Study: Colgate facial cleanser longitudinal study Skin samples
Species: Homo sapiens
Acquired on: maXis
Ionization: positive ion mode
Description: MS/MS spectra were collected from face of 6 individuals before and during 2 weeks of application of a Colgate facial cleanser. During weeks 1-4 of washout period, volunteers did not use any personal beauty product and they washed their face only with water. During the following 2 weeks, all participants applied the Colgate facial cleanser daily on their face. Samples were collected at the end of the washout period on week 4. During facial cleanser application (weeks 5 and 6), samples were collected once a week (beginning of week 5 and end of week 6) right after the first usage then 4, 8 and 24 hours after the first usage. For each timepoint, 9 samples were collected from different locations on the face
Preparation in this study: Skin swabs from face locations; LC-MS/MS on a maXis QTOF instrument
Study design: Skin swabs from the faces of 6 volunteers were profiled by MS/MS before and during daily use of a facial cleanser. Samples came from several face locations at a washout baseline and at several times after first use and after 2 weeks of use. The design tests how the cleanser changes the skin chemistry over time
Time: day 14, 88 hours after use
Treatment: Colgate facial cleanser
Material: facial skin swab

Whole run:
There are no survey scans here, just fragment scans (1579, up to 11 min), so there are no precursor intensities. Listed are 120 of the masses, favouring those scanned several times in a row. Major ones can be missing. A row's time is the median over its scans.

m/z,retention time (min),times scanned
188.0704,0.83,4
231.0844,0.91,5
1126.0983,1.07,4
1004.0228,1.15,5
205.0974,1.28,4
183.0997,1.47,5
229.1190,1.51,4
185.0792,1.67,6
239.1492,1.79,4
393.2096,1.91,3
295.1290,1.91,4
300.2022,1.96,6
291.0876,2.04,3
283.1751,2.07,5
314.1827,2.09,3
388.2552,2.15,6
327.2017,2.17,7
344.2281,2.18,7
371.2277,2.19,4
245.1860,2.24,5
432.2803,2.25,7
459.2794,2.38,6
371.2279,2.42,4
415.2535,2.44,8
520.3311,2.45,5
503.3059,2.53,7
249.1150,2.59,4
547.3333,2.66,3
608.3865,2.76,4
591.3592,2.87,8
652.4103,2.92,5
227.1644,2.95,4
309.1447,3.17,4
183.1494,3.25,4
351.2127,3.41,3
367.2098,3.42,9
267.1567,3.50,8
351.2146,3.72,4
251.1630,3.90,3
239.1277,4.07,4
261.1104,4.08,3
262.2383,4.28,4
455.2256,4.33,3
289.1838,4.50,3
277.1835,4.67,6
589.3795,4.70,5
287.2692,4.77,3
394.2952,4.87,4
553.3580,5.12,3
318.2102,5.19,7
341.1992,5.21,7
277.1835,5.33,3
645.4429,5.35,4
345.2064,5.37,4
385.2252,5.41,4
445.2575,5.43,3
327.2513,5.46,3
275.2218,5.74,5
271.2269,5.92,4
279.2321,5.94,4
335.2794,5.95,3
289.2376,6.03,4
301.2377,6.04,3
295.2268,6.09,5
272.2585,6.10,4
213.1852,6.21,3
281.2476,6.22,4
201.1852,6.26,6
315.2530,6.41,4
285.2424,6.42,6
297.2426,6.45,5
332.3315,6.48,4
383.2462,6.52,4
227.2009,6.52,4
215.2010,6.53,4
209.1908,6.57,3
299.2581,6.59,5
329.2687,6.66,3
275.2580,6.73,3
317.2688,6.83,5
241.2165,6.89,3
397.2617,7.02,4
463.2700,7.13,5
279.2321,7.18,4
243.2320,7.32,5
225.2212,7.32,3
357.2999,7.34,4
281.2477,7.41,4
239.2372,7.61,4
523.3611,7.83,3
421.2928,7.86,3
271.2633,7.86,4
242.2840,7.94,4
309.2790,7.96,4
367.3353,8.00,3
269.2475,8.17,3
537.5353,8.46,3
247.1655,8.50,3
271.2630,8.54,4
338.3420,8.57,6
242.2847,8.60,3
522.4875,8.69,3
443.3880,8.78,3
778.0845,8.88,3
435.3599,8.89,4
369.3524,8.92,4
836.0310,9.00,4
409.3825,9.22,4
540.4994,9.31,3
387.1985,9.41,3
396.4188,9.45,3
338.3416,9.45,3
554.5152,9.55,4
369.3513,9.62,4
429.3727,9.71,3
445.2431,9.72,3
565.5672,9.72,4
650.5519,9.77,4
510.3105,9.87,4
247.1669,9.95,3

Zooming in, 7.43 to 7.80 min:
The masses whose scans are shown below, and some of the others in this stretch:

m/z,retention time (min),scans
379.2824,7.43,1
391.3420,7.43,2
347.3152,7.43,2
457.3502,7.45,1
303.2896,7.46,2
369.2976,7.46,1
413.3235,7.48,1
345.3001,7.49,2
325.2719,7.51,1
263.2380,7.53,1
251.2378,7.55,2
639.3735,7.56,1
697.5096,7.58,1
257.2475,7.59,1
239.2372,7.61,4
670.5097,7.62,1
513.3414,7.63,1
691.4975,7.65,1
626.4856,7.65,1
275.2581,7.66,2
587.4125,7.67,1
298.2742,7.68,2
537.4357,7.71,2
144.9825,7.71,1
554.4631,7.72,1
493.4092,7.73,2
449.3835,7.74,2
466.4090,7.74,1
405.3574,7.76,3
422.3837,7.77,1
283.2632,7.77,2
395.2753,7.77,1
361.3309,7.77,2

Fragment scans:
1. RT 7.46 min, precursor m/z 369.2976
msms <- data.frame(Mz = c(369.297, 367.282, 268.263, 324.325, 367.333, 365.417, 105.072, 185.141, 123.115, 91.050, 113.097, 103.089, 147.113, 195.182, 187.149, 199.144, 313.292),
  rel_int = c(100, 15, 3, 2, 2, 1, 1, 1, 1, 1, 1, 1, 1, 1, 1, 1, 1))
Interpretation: Tentative composition C22H41O4+. This scan alone may not settle the call.

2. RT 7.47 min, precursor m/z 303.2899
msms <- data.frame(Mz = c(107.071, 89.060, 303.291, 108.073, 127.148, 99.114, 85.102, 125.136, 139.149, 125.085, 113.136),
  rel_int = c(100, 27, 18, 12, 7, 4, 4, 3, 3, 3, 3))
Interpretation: Tentative composition C18H39O3+. Possibly formed in the source. Estimated probability 0.59.
Fragment ions:
  85.102 = C6H13+
  107.071 = C4H11O3+
  127.148 = C9H19+
  303.291 = precursor

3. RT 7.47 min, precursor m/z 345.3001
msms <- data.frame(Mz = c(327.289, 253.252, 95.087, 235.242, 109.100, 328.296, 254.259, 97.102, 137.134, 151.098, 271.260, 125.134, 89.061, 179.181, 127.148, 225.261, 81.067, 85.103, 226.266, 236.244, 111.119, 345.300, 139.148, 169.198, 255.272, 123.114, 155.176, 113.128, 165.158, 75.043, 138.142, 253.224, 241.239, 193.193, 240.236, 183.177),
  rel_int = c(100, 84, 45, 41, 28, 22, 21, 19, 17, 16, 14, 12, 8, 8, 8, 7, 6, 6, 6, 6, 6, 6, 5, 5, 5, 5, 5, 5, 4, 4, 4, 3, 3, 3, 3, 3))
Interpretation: Tentatively the lipid MG 17:0 (C20H40O4, [M+H]+). Estimated probability 0.57.
Fragment ions:
  95.087 = C7H11+
  97.102 = C7H13+
  109.100 = C8H13+
  125.134 = C9H17+
  127.148 = C9H19+
  139.148 = C10H19+
  235.242 = C17H31+
  253.252 = C17H33O+ (C3H8O3 lost)
  327.289 = C20H39O3+ (H2O lost)
  345.300 = precursor

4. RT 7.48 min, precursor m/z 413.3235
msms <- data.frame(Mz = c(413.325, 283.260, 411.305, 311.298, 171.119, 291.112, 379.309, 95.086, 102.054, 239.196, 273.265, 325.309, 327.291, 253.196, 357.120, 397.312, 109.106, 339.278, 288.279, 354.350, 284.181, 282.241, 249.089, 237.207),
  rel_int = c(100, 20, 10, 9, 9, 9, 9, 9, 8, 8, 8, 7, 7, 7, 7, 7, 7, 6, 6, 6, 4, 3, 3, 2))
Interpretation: Tentative composition C22H46NaO5+. This ion alone may not settle the call.

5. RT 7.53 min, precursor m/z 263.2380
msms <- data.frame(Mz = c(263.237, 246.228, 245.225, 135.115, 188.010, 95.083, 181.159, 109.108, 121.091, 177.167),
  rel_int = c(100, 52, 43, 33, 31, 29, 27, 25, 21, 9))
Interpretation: Ion formula C18H31O+; adduct and structure open. This scan alone may not settle the call. Some main peaks are unassigned, so the spectrum may be mixed.

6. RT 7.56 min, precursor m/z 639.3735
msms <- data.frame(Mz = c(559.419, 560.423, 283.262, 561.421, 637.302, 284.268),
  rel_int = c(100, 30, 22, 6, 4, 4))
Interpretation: Likely formula C29H60O11S ([M+Na]+, ion C29H60NaO11S+). Estimated probability 0.72.
Ranked candidates for C29H60O11S [M+Na]+:
  CCCCCCCCCCCCCCCOCCOCCOCCOCCOCCOCCOCCOS(=O)(=O)O (in silico): 14%
  CCCCCCCCCCCCCCCCOCCOCCOCCOCCOCCOCC(O)COS(=O)(=O)O (in silico): 3%
  something else: 83%
Fragment ions:
  283.262 = C18H35O2+
  559.419 = C29H60NaO8+ (SO3 lost)

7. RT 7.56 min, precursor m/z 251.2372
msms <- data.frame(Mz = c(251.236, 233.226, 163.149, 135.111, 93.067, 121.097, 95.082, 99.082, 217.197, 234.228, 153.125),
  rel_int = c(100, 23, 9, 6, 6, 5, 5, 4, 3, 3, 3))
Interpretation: Ion formula C17H31O+; adduct and structure open. This scan alone may not settle the call.

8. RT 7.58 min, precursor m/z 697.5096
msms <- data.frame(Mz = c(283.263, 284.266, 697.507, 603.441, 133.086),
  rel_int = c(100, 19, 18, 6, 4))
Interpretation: [M+H]+ of C36H72O12; a weak lead is CCCCCCCCCCCCCCCC(=O)OCCOCCOCCOCCOCCOCCOCCOCCOCCOCCO or something close to it. Estimated probability 0.64. Likely class: Fatty Acyls.
Fragment ions:
  133.086 = C6H13O3+
  283.263 = C18H35O2+
  603.441 = C33H63O9+
  697.507 = precursor

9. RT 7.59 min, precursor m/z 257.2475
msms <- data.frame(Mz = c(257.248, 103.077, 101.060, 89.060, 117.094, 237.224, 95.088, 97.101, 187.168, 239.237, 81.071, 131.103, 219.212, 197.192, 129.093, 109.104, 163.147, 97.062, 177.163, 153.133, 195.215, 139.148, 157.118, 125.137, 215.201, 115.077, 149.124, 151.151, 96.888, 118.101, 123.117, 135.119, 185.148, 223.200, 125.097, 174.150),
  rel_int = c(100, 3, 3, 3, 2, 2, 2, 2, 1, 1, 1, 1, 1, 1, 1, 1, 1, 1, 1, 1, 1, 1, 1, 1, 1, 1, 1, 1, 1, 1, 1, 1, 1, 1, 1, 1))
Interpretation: Ion formula C16H33O2+; adduct and structure open.

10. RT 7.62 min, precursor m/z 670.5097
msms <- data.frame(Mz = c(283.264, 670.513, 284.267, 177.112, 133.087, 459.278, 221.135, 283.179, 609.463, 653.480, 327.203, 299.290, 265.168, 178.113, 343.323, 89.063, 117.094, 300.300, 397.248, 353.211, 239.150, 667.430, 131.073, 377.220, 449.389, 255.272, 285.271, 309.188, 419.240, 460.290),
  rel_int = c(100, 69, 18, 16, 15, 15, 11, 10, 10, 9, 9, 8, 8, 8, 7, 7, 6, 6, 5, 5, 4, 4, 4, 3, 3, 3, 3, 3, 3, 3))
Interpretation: Tentative composition C34H72NO11+. Estimated probability 0.50.
Ranked candidates for C34H68O11 [M+NH4]+:
  CC(C)(C)CC(C)(C)C1CCC(OCCOCCOCCOCCOCCOCCOCCOCCOCCOCCO)CC1: 9%
  CCCCCCCCCCCCCCCC(=O)OCCOCCOCCOCCOCCOCCOCCOCCOCCO: 4%
  something else: 87%
Fragment ions:
  177.112 = C8H17O4+
  283.264 = C18H35O2+
  353.211 = C23H29O3+
  459.278 = C20H43O11+
  653.480 = C34H69O11+ (NH3 lost)
  670.513 = precursor

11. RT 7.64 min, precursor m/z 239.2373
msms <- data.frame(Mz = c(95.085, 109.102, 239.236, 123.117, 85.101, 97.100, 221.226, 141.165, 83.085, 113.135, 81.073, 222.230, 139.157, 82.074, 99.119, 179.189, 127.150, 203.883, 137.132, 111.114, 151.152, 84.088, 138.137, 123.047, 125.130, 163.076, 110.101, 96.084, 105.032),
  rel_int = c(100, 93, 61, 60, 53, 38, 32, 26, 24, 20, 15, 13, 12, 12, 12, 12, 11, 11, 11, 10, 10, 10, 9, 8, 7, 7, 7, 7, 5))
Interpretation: Ion formula C16H31O+; adduct and structure open. Estimated probability 1.00. Likely class: Fatty Acyls.
Fragment ions:
  83.085 = C6H11+
  85.101 = C6H13+
  95.085 = C7H11+
  97.100 = C7H13+
  123.117 = C9H15+
  137.132 = C10H17+
  141.165 = C10H21+ (C6H10O lost)
  221.226 = C16H29+ (H2O lost)
  239.236 = precursor

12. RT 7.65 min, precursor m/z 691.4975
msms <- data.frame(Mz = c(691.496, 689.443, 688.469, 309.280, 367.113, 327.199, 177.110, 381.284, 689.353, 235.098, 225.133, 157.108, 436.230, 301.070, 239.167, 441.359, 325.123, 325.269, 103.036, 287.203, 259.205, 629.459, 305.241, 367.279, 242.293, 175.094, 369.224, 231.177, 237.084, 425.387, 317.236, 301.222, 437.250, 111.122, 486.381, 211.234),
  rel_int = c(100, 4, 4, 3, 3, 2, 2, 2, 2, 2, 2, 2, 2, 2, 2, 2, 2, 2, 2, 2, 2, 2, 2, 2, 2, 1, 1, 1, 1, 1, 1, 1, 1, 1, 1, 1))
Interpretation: Tentative composition C35H72NaO11+. This ion alone may not settle the call.

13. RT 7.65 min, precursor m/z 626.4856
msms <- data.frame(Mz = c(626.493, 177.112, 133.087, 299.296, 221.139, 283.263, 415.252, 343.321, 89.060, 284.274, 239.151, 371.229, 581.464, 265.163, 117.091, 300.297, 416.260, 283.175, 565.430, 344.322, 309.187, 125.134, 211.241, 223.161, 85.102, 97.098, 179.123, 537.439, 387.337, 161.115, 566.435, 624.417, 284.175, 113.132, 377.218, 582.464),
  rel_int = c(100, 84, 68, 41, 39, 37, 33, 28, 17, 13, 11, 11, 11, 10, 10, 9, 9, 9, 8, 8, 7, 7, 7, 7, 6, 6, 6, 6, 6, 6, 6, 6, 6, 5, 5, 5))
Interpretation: Tentative composition C33H69O10+. The selected precursor is its M+1 isotope peak. Estimated probability 0.53.

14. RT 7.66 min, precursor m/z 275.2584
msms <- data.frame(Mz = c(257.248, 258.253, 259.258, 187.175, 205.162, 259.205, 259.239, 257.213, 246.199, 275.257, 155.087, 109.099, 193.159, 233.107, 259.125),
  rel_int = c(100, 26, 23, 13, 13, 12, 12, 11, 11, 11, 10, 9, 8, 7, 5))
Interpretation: Tentative composition C16H35O3+. This scan alone may not settle the call.

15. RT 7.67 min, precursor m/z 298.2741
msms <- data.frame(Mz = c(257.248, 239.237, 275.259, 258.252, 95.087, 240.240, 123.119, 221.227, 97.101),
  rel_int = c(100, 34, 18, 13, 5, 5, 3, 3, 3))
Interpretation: Ion formula C18H36NO2+; adduct and structure open. Estimated probability 0.95.
Fragment ions:
  95.087 = C7H11+
  239.237 = C16H31O+ (C2H5NO lost)
  257.248 = C16H33O2+ (C2H3N lost)

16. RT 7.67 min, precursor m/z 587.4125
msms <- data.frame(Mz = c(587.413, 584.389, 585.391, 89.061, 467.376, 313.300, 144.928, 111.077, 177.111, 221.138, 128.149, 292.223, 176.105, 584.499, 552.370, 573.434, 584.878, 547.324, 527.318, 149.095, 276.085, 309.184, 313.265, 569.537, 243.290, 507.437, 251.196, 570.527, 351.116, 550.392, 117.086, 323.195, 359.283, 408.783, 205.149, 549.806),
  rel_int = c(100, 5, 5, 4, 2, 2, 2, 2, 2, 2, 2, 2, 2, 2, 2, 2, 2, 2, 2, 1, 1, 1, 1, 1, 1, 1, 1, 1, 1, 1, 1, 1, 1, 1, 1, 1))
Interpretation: Tentative composition C30H60NaO9+. This scan alone may not settle the call.

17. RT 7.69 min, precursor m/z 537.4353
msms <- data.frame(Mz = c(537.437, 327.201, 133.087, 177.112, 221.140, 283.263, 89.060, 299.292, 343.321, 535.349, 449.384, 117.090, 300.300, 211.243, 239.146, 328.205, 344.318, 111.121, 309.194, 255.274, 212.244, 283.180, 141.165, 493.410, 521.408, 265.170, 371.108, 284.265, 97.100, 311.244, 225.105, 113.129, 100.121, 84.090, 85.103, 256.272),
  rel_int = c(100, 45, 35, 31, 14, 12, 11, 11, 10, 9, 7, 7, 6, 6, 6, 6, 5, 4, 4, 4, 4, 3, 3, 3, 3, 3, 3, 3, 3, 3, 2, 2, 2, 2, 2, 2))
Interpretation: Likely formula C29H60O8 ([M+H]+, ion C29H61O8+). Estimated probability 0.96. Likely class: Organooxygen compounds.
Ranked candidates for C29H60O8 [M+H]+:
  CCCCCCCCCCCCCCCOCCOCCOCCOCCOCCOCCOCCO: 29%
  something else: 71%
Fragment ions:
  97.100 = C7H13+
  117.090 = C6H13O2+
  141.165 = C10H21+
  211.243 = C15H31+
  283.263 = C18H35O2+
  299.292 = C19H39O2+
  327.201 = C14H31O8+
  343.321 = C21H43O3+
  449.384 = C25H53O6+ (C4H8O2 lost)
  493.410 = C27H57O7+ (C2H4O lost)
  521.408 = C28H57O8+ (CH4 lost)
  537.437 = precursor

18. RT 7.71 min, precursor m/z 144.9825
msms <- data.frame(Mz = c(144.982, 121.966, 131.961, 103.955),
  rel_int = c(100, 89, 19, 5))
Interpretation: Probably not a sample metabolite as such: chromium adduct ion, CrC2H7NO3+. Estimated probability 0.86.

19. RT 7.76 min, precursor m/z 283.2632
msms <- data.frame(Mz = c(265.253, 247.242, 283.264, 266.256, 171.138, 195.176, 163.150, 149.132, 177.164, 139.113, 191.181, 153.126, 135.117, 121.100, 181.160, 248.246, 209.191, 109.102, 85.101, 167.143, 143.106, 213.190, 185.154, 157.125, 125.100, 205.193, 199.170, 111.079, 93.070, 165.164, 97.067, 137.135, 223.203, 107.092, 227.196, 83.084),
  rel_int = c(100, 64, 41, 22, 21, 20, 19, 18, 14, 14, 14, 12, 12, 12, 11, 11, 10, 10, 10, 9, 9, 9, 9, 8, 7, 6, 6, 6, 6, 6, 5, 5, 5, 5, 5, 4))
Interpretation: Ion formula C18H35O2+; adduct and structure open. Estimated probability 1.00.
Fragment ions:
  83.084 = C6H11+
  85.101 = C6H13+
  93.070 = C7H9+
  109.102 = C8H13+
  111.079 = C7H11O+
  121.100 = C9H13+
  135.117 = C10H15+
  139.113 = C9H15O+
  143.106 = C8H15O2+
  149.132 = C11H17+
  153.126 = C10H17O+
  165.164 = C12H21+
  167.143 = C11H19O+
  171.138 = C10H19O2+
  185.154 = C11H21O2+ (C7H14 lost)
  199.170 = C12H23O2+ (C6H12 lost)
  205.193 = C15H25+
  247.242 = C18H31+ (2 H2O lost)
  265.253 = C18H33O+ (H2O lost)
  283.264 = precursor

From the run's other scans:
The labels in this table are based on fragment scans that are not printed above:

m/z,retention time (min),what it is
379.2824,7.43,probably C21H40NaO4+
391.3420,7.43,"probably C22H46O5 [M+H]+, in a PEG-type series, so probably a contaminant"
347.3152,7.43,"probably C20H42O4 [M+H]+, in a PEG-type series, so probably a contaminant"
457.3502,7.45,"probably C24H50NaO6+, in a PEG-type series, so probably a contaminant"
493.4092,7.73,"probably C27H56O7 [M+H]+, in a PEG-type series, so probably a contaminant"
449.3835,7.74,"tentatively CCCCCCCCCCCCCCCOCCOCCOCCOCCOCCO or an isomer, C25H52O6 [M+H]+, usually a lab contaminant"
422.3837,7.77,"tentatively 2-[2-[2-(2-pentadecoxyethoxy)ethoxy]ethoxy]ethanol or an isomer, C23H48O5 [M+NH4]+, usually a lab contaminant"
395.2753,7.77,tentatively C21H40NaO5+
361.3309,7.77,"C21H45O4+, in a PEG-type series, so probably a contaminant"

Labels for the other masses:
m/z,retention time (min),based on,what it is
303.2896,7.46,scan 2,"tentatively C18H39O3+, in a PEG-type series, so probably a contaminant"
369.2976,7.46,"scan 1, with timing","tentatively C22H41O4+, though it may just be [M+Na]+ of the molecule that gives 347.3152 (C20H42O4)"
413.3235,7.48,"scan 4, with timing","probably [M+Na]+ of the molecule that gives 391.3420 (C22H46O5), in a PEG-type series, so probably a contaminant"
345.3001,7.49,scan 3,"tentatively MG 17:0, C20H40O4 [M+H]+"
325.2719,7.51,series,"likely an ethoxylated polymer, one of a series with steps of C2H4O"
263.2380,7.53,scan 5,probably C18H31O+ (the spectrum may be mixed)
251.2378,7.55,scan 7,probably C17H31O+
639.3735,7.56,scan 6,probably C29H60O11S [M+Na]+
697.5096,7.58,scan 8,"tentatively CCCCCCCCCCCCCCCC(=O)OCCOCCOCCOCCOCCOCCOCCOCCOCCOCCO or an isomer, C36H72O12 [M+H]+, usually a lab contaminant"
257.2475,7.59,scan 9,probably C16H33O2+
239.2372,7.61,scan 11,C16H31O+
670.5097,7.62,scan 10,tentatively C34H72NO11+
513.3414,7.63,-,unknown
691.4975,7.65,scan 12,tentatively C35H72NaO11+
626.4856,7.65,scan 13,perhaps an isotope peak of C33H69O10+
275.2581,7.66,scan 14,tentatively C16H35O3+
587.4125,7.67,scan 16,tentatively C30H60NaO9+
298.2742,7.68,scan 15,C18H36NO2+
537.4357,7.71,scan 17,"probably C29H60O8 [M+H]+, in a PEG-type series, so probably a contaminant"
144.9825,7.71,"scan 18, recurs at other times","probably a chromium adduct ion (perhaps background, or a peak's tail)"
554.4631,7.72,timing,"probably [M+NH4]+ of the molecule that gives 537.4357 (C29H60O8), in a PEG-type series, so probably a contaminant"
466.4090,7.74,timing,"probably [M+NH4]+ of the molecule that gives 449.3835 (tentatively CCCCCCCCCCCCCCCOCCOCCOCCOCCOCCO or an isomer), usually a lab contaminant"
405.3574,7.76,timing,"probably [M+H]+ of the molecule that gives 422.3837 (C23H48O5), usually a lab contaminant"
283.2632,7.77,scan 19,C18H35O2+

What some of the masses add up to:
- At 7.43 min, 2 masses probably come from one molecule, C22H46O5, in a PEG-type series, so probably a contaminant: 391.3420 [M+H]+ and 413.3235 [M+Na]+.
- At 7.71 min, 2 masses probably come from one molecule, C29H60O8, in a PEG-type series, so probably a contaminant: 537.4357 [M+H]+ and 554.4631 [M+NH4]+.
- At 7.74 min, 2 masses probably come from one molecule, tentatively CCCCCCCCCCCCCCCOCCOCCOCCOCCOCCO or an isomer (C25H52O6), usually a lab contaminant: 449.3835 [M+H]+ and 466.4090 [M+NH4]+.
- At 7.77 min, 2 masses probably come from one molecule, tentatively 2-[2-[2-(2-pentadecoxyethoxy)ethoxy]ethoxy]ethanol or an isomer (C23H48O5), usually a lab contaminant: 422.3837 [M+NH4]+ and 405.3574 [M+H]+.